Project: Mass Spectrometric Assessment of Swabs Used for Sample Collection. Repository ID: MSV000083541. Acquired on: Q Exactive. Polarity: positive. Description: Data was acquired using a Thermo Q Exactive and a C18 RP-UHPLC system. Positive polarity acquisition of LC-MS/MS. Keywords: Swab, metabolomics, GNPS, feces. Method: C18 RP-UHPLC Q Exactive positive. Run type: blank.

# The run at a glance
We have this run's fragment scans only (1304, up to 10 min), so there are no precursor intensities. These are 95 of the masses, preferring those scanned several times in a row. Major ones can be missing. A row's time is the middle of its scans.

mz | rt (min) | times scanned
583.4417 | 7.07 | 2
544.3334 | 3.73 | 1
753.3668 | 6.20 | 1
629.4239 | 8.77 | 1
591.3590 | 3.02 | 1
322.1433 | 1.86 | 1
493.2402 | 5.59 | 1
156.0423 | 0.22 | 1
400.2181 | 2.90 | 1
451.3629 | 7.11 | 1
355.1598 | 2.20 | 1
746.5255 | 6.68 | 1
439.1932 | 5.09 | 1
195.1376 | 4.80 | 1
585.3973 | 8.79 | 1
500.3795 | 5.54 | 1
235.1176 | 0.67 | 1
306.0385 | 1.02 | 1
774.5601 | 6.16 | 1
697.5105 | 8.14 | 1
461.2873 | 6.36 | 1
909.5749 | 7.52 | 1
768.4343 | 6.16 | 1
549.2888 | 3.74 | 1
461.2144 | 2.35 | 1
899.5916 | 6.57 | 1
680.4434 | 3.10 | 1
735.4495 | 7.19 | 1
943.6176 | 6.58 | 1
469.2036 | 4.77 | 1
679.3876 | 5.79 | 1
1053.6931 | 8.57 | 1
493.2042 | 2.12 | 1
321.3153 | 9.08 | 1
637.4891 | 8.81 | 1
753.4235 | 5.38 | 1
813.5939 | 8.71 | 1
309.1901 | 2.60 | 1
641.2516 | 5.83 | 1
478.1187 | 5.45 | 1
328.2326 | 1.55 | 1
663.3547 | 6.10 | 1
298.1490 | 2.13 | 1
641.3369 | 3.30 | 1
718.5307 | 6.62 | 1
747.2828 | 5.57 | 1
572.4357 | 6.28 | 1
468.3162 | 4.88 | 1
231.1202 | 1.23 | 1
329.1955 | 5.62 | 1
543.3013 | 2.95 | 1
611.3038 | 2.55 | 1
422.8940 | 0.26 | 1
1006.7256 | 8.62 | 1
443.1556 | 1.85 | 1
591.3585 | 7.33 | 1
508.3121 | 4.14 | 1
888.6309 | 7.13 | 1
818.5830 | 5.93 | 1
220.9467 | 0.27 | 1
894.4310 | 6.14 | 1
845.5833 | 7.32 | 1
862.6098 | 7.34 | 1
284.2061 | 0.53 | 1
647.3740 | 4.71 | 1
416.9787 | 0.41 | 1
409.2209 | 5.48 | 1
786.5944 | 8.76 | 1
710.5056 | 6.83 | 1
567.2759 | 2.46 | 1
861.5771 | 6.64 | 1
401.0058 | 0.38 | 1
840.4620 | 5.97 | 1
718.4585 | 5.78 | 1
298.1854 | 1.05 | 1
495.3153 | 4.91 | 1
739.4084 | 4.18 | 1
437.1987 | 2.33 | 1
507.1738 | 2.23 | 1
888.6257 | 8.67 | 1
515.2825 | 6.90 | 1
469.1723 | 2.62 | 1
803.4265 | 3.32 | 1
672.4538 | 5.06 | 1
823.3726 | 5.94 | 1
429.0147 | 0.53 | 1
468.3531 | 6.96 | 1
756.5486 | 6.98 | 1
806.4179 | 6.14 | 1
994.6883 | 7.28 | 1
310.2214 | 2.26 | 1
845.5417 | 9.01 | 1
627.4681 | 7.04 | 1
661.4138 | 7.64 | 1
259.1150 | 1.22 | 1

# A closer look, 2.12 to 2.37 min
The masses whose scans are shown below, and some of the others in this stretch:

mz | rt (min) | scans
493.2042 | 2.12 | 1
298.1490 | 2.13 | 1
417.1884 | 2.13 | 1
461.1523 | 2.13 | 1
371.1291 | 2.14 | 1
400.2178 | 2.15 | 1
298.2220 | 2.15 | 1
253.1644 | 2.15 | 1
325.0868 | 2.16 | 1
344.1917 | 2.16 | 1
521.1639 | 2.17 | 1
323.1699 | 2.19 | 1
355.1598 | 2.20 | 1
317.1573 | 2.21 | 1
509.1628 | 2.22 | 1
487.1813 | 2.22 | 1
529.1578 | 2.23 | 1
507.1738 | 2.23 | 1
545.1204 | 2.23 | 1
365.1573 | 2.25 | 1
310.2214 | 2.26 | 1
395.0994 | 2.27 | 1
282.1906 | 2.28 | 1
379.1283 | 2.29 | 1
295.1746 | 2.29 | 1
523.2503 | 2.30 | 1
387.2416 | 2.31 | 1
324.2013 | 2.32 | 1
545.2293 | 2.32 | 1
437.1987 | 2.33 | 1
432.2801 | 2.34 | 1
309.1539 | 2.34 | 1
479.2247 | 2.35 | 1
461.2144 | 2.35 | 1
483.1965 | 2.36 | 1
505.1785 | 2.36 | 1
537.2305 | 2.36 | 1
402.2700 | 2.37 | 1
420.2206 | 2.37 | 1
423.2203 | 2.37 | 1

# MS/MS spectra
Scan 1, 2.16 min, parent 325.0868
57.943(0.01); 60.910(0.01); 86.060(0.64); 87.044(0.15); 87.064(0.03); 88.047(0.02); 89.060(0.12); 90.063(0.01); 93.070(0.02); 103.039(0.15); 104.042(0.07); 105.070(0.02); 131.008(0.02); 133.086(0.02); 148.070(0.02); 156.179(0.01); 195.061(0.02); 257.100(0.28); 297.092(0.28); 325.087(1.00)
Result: Neutral losses: CO to 297.092. Small ions: 103.039 C4H7O3+, 89.060 C4H9O2+, 87.044 C4H7O2+, 86.060 C4H8NO+. No confident formula. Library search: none.

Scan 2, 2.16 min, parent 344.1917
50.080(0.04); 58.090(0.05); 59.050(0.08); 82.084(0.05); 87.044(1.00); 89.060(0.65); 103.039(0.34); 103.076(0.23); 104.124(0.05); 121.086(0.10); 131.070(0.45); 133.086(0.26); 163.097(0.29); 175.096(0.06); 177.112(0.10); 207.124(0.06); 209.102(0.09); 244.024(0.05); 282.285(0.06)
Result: C13H30NO9+; most likely C13H26O9 as [M+NH4]+. No structure assigned.
Annotated peaks:
  209.102 C8H17O6+ (C5H13NO3 lost)
  175.096 C8H15O4+
  163.097 C7H15O4+ (C6H15NO5 lost)
  131.070 C6H11O3+
  121.086 C5H13O3+
  103.076 C5H11O2+
  103.039 C4H7O3+
  89.060 C4H9O2+
  87.044 C4H7O2+
  59.050 C3H7O+

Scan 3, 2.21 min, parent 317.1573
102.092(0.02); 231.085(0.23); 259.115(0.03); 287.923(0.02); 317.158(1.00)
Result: Best ion formula, uncertain: C13H26NaO7+. This ion alone may not settle the call.
Annotated peaks:
  317.158 precursor
  259.115 C10H20NaO6+ (C3H6O lost)
  231.085 C8H16NaO6+ (C5H10O lost)

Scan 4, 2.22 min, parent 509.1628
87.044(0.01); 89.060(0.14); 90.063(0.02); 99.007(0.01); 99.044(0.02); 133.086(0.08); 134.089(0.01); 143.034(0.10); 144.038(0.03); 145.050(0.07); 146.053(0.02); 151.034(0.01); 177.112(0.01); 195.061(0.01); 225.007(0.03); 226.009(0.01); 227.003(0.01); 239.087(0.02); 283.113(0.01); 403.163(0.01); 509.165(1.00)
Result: Small ions: 145.050 C6H9O4+, 143.034 C6H7O4+, 99.044 C5H7O2+, 89.060 C4H9O2+, 87.044 C4H7O2+. No confident formula. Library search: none.

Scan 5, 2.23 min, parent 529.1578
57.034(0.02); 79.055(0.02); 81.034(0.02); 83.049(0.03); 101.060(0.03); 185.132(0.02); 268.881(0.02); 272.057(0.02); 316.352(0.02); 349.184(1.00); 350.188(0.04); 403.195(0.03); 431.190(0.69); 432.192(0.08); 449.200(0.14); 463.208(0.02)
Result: Best ion formula, uncertain: C18H34NaO14S+. This ion alone may not settle the call.
Annotated peaks:
  449.200 C18H34NaO11+ (SO3 lost)
  431.190 C18H32NaO10+ (H2O4S lost)
  349.184 C14H30NaO8+ (C4H4O6S lost)

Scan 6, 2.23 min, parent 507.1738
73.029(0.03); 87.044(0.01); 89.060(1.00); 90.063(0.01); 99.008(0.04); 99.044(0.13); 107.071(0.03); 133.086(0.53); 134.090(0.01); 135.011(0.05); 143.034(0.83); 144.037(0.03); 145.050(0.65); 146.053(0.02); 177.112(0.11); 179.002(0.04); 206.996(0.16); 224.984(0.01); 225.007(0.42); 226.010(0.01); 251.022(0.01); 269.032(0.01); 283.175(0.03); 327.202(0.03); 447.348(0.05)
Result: C18H35O14S+; most likely C18H34O14S as [M+H]+. No structure assigned.
Annotated peaks:
  225.007 C6H9O7S+
  206.996 C6H7O6S+
  145.050 C6H9O4+
  143.034 C6H7O4+
  135.011 C4H7O3S+
  99.044 C5H7O2+
  89.060 C4H9O2+
Structure candidates for C18H34O14S [M+H]+, most likely first:
  O=C(O)CC(C(=O)OCCOCCOCCOCCOCCOCCOCCO)S(=O)(=O)O (in silico), p=9%
  O=C(CC(C(=O)O)S(=O)(=O)O)OCCOCCOCCOCCOCCOCCOCCO (in silico), p=5%
  other, p=86%

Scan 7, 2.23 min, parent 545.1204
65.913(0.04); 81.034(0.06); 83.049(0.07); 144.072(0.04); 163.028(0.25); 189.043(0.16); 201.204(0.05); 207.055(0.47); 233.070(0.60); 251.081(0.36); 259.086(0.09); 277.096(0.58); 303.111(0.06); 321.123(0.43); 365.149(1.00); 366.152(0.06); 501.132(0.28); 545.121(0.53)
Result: Neutral losses: CO2 to 501.132. Small ions: 83.049 C5H7O+, 81.034 C5H5O+. No confident formula. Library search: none.

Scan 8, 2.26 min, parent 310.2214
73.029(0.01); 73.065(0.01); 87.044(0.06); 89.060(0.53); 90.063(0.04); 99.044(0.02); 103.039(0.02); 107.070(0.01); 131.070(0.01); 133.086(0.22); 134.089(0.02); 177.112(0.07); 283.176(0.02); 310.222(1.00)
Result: Small ions: 89.060 C4H9O2+, 87.044 C4H7O2+. Tentative formulas, best first: C14H32NO6+ 0.35. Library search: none.

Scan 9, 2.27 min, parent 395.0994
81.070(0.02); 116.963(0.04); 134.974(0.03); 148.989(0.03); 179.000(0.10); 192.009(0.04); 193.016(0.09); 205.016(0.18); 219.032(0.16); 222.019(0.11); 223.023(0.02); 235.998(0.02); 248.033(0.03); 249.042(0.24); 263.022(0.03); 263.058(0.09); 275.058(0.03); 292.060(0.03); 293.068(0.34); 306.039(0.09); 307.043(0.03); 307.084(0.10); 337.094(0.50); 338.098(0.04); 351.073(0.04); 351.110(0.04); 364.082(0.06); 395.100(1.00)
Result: Neutral losses: C5H8O4 to 263.058, C6H10O4 to 249.042. Tentative formulas, best first: C13H26NaO8P2+ 0.09. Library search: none.

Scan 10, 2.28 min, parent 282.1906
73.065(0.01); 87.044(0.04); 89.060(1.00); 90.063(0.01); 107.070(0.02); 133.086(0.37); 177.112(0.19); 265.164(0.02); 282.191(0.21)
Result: Likely 18-Crown-6, C1COCCOCCOCCOCCOCCO1 (C12H24O6, [M+NH4]+).
Annotated peaks:
  282.191 precursor
  89.060 C4H9O2+ (C8H19NO4 lost)
Structure candidates for C12H24O6 [M+NH4]+, most likely first:
  18-Crown-6, C1COCCOCCOCCOCCOCCO1, p=79%
  other, p=21%

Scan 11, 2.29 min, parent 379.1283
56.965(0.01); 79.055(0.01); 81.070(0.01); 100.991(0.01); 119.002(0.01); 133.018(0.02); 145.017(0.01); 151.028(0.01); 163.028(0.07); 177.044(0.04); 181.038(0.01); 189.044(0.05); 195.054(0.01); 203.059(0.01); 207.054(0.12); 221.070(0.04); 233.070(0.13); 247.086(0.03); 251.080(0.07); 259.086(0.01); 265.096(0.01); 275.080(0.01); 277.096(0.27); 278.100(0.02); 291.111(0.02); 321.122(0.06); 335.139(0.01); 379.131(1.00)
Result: Likely metal adduct ion.

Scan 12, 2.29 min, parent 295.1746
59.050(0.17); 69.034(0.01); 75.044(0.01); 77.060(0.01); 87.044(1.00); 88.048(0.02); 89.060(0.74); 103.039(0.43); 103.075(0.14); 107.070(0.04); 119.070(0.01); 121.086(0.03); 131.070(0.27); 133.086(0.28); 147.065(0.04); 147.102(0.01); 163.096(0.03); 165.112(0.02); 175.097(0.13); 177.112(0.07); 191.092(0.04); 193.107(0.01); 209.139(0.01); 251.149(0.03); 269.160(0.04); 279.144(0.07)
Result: C13H27O7+; most likely C13H26O7 as [M+H]+. No structure assigned.
Annotated peaks:
  279.144 C12H23O7+ (CH4 lost)
  175.097 C8H15O4+ (C5H12O3 lost)
  147.065 C6H11O4+ (C7H16O3 lost)
  131.070 C6H11O3+ (C7H16O4 lost)
  107.070 C4H11O3+ (C9H16O4 lost)
  103.075 C5H11O2+ (C8H16O5 lost)
  103.039 C4H7O3+ (C9H20O4 lost)
  89.060 C4H9O2+
  87.044 C4H7O2+
  59.050 C3H7O+
Structure candidates for C13H26O7 [M+H]+, most likely first:
  COCCOCCOCCOCCOCCC(=O)OC, p=18%
  other, p=82%

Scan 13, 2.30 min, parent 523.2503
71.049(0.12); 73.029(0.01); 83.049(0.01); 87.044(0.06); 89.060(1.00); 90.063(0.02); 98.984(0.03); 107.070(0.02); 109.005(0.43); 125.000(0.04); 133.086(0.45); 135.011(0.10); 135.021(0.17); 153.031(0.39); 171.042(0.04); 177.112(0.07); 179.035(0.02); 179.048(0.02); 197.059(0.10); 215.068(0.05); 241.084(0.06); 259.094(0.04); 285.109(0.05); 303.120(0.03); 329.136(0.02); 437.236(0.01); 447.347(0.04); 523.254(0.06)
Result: C20H44O13P+; most likely C20H43O13P as [M+H]+. No structure assigned.
Annotated peaks:
  523.254 precursor
  285.109 C10H22O7P+
  241.084 C8H18O6P+
  215.068 C6H16O6P+
  197.059 C13H9O2+
  153.031 C4H10O4P+
  135.021 C4H8O3P+
  109.005 C2H6O3P+
  89.060 C4H9O2+
  87.044 C4H7O2+
  71.049 C4H7O+
Structure candidates for C20H43O13P [M+H]+, most likely first:
  O=P(O)(O)CCOCCOCCOCCOCCOCCOCCOCCOCCOCCO (in silico), p=22%
  other, p=78%

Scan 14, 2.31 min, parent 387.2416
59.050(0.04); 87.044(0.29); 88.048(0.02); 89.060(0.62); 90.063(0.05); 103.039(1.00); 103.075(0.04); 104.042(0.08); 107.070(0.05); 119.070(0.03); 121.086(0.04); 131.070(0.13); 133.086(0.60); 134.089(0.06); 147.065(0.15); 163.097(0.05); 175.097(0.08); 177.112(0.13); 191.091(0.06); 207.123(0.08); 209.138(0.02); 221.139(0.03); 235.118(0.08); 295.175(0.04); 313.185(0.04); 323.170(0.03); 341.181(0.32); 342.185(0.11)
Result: Best ion formula, uncertain: C16H36NO9+. What was isolated is the M+1 isotope of that ion.

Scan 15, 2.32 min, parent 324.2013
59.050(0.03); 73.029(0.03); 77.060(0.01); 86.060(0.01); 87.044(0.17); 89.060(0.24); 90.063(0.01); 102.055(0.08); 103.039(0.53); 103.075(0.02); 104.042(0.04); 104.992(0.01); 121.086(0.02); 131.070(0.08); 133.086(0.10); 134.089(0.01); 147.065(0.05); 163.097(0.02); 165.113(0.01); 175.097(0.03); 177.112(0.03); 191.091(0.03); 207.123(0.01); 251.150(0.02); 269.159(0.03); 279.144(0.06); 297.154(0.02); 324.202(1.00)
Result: Neutral losses: C2H7N to 279.144. Tentative formulas, best first: C14H30NO7+ 0.81. Assuming C14H30NO7+: assigned ions: 279.144 C12H23O7+, 269.159 C11H25O7+, 191.091 C8H15O5+, 175.097 C8H15O4+, 147.065 C6H11O4+, 131.070 C6H11O3+, 103.075 C5H11O2+, 103.039 C4H7O3+, 89.060 C4H9O2+, 87.044 C4H7O2+, 73.029 C3H5O2+, 59.050 C3H7O+. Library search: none.

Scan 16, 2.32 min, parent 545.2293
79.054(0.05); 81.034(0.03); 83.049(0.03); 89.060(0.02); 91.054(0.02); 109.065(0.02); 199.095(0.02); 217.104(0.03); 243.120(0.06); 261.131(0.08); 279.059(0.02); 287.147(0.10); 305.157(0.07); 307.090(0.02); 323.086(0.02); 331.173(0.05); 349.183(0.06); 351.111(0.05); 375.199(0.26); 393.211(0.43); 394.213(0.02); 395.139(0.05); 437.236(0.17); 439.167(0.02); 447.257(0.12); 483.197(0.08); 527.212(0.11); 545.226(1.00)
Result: Small ions: 109.065 C7H9O+, 83.049 C5H7O+, 81.034 C5H5O+, 79.054 C6H7+. No confident formula. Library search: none.

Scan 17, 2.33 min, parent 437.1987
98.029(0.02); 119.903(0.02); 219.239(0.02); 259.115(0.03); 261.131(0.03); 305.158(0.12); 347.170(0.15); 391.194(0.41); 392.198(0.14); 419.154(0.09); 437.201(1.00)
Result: Neutral losses: CH2O2 to 391.194, C5H8O4 to 305.158. No confident formula. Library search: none.

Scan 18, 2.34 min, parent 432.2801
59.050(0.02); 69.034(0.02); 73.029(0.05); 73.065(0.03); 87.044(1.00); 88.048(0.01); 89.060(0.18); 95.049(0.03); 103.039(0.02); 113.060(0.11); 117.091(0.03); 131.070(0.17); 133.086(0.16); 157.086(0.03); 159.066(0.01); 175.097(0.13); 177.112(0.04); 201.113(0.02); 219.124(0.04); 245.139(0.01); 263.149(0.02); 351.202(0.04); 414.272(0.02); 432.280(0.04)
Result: Likely Nonaethylene glycol, OCCOCCOCCOCCOCCOCCOCCOCCOCCO (C18H38O10, [M+NH4]+).
Annotated peaks:
  432.280 precursor
  351.202 C16H31O8+
  219.124 C10H19O5+
  175.097 C8H15O4+
  131.070 C6H11O3+
  113.060 C6H9O2+
  89.060 C4H9O2+ (piece *CCOCCO)
  87.044 C4H7O2+
  73.029 C3H5O2+
Structure candidates for C18H38O10 [M+NH4]+, most likely first:
  Nonaethylene glycol, OCCOCCOCCOCCOCCOCCOCCOCCOCCO, p=79%
  other, p=21%

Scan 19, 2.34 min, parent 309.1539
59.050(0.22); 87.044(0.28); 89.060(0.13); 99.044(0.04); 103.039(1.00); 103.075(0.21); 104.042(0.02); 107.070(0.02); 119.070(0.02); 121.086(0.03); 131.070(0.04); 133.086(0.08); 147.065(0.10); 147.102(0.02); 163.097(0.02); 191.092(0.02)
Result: Best ion formula, uncertain: C13H25O8+.
Annotated peaks:
  147.065 C6H11O4+ (C7H14O4 lost)
  131.070 C6H11O3+ (C7H14O5 lost)
  103.075 C5H11O2+
  103.039 C4H7O3+
  99.044 C5H7O2+
  89.060 C4H9O2+
  87.044 C4H7O2+
  59.050 C3H7O+

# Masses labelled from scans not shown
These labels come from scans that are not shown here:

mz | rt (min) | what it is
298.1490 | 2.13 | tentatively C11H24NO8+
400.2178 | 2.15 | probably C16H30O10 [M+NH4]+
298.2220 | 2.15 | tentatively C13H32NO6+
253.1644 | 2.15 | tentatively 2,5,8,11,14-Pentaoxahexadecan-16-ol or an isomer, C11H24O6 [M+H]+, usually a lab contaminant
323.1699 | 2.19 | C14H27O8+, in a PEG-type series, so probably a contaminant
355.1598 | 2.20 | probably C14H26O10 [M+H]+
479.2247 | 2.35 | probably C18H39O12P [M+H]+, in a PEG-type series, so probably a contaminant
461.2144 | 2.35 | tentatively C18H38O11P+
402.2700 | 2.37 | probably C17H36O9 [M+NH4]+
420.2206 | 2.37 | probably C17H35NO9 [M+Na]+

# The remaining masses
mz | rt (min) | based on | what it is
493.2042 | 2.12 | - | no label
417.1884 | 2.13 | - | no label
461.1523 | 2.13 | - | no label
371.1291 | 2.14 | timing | probably [M+2Na-H]+ of the molecule that gives 344.1917 (C13H26O9)
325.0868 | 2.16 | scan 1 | no label
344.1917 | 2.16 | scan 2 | probably C13H26O9 [M+NH4]+
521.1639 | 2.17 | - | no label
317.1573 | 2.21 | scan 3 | tentatively C13H26NaO7+
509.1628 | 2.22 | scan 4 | no label
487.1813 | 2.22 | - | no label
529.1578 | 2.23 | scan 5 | tentatively C18H34NaO14S+
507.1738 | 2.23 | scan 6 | probably C18H34O14S [M+H]+
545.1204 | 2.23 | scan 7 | no label
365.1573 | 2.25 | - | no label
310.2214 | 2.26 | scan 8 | no label
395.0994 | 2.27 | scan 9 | no label
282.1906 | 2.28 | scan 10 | likely 18-Crown-6, C12H24O6 [M+NH4]+, usually a lab contaminant
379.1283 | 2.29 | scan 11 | probably a metal adduct ion
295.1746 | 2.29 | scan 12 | probably C13H26O7 [M+H]+
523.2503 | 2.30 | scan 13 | probably C20H43O13P [M+H]+, in a PEG-type series, so probably a contaminant
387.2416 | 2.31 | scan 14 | perhaps an isotope peak of C16H36NO9+
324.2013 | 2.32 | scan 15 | no label
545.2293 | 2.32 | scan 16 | no label
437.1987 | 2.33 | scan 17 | no label
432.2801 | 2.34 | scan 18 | likely Nonaethylene glycol, C18H38O10 [M+NH4]+, usually a lab contaminant
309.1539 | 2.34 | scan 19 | tentatively C13H25O8+
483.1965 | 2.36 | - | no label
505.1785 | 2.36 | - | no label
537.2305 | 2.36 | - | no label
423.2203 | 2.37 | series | probably an ethoxylated polymer, one of a series 44.026 Da apart in neutral mass

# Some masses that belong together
- At 2.16 min, 2 masses probably come from one molecule, C13H26O9: 344.1917 [M+NH4]+ and 371.1291 [M+2Na-H]+.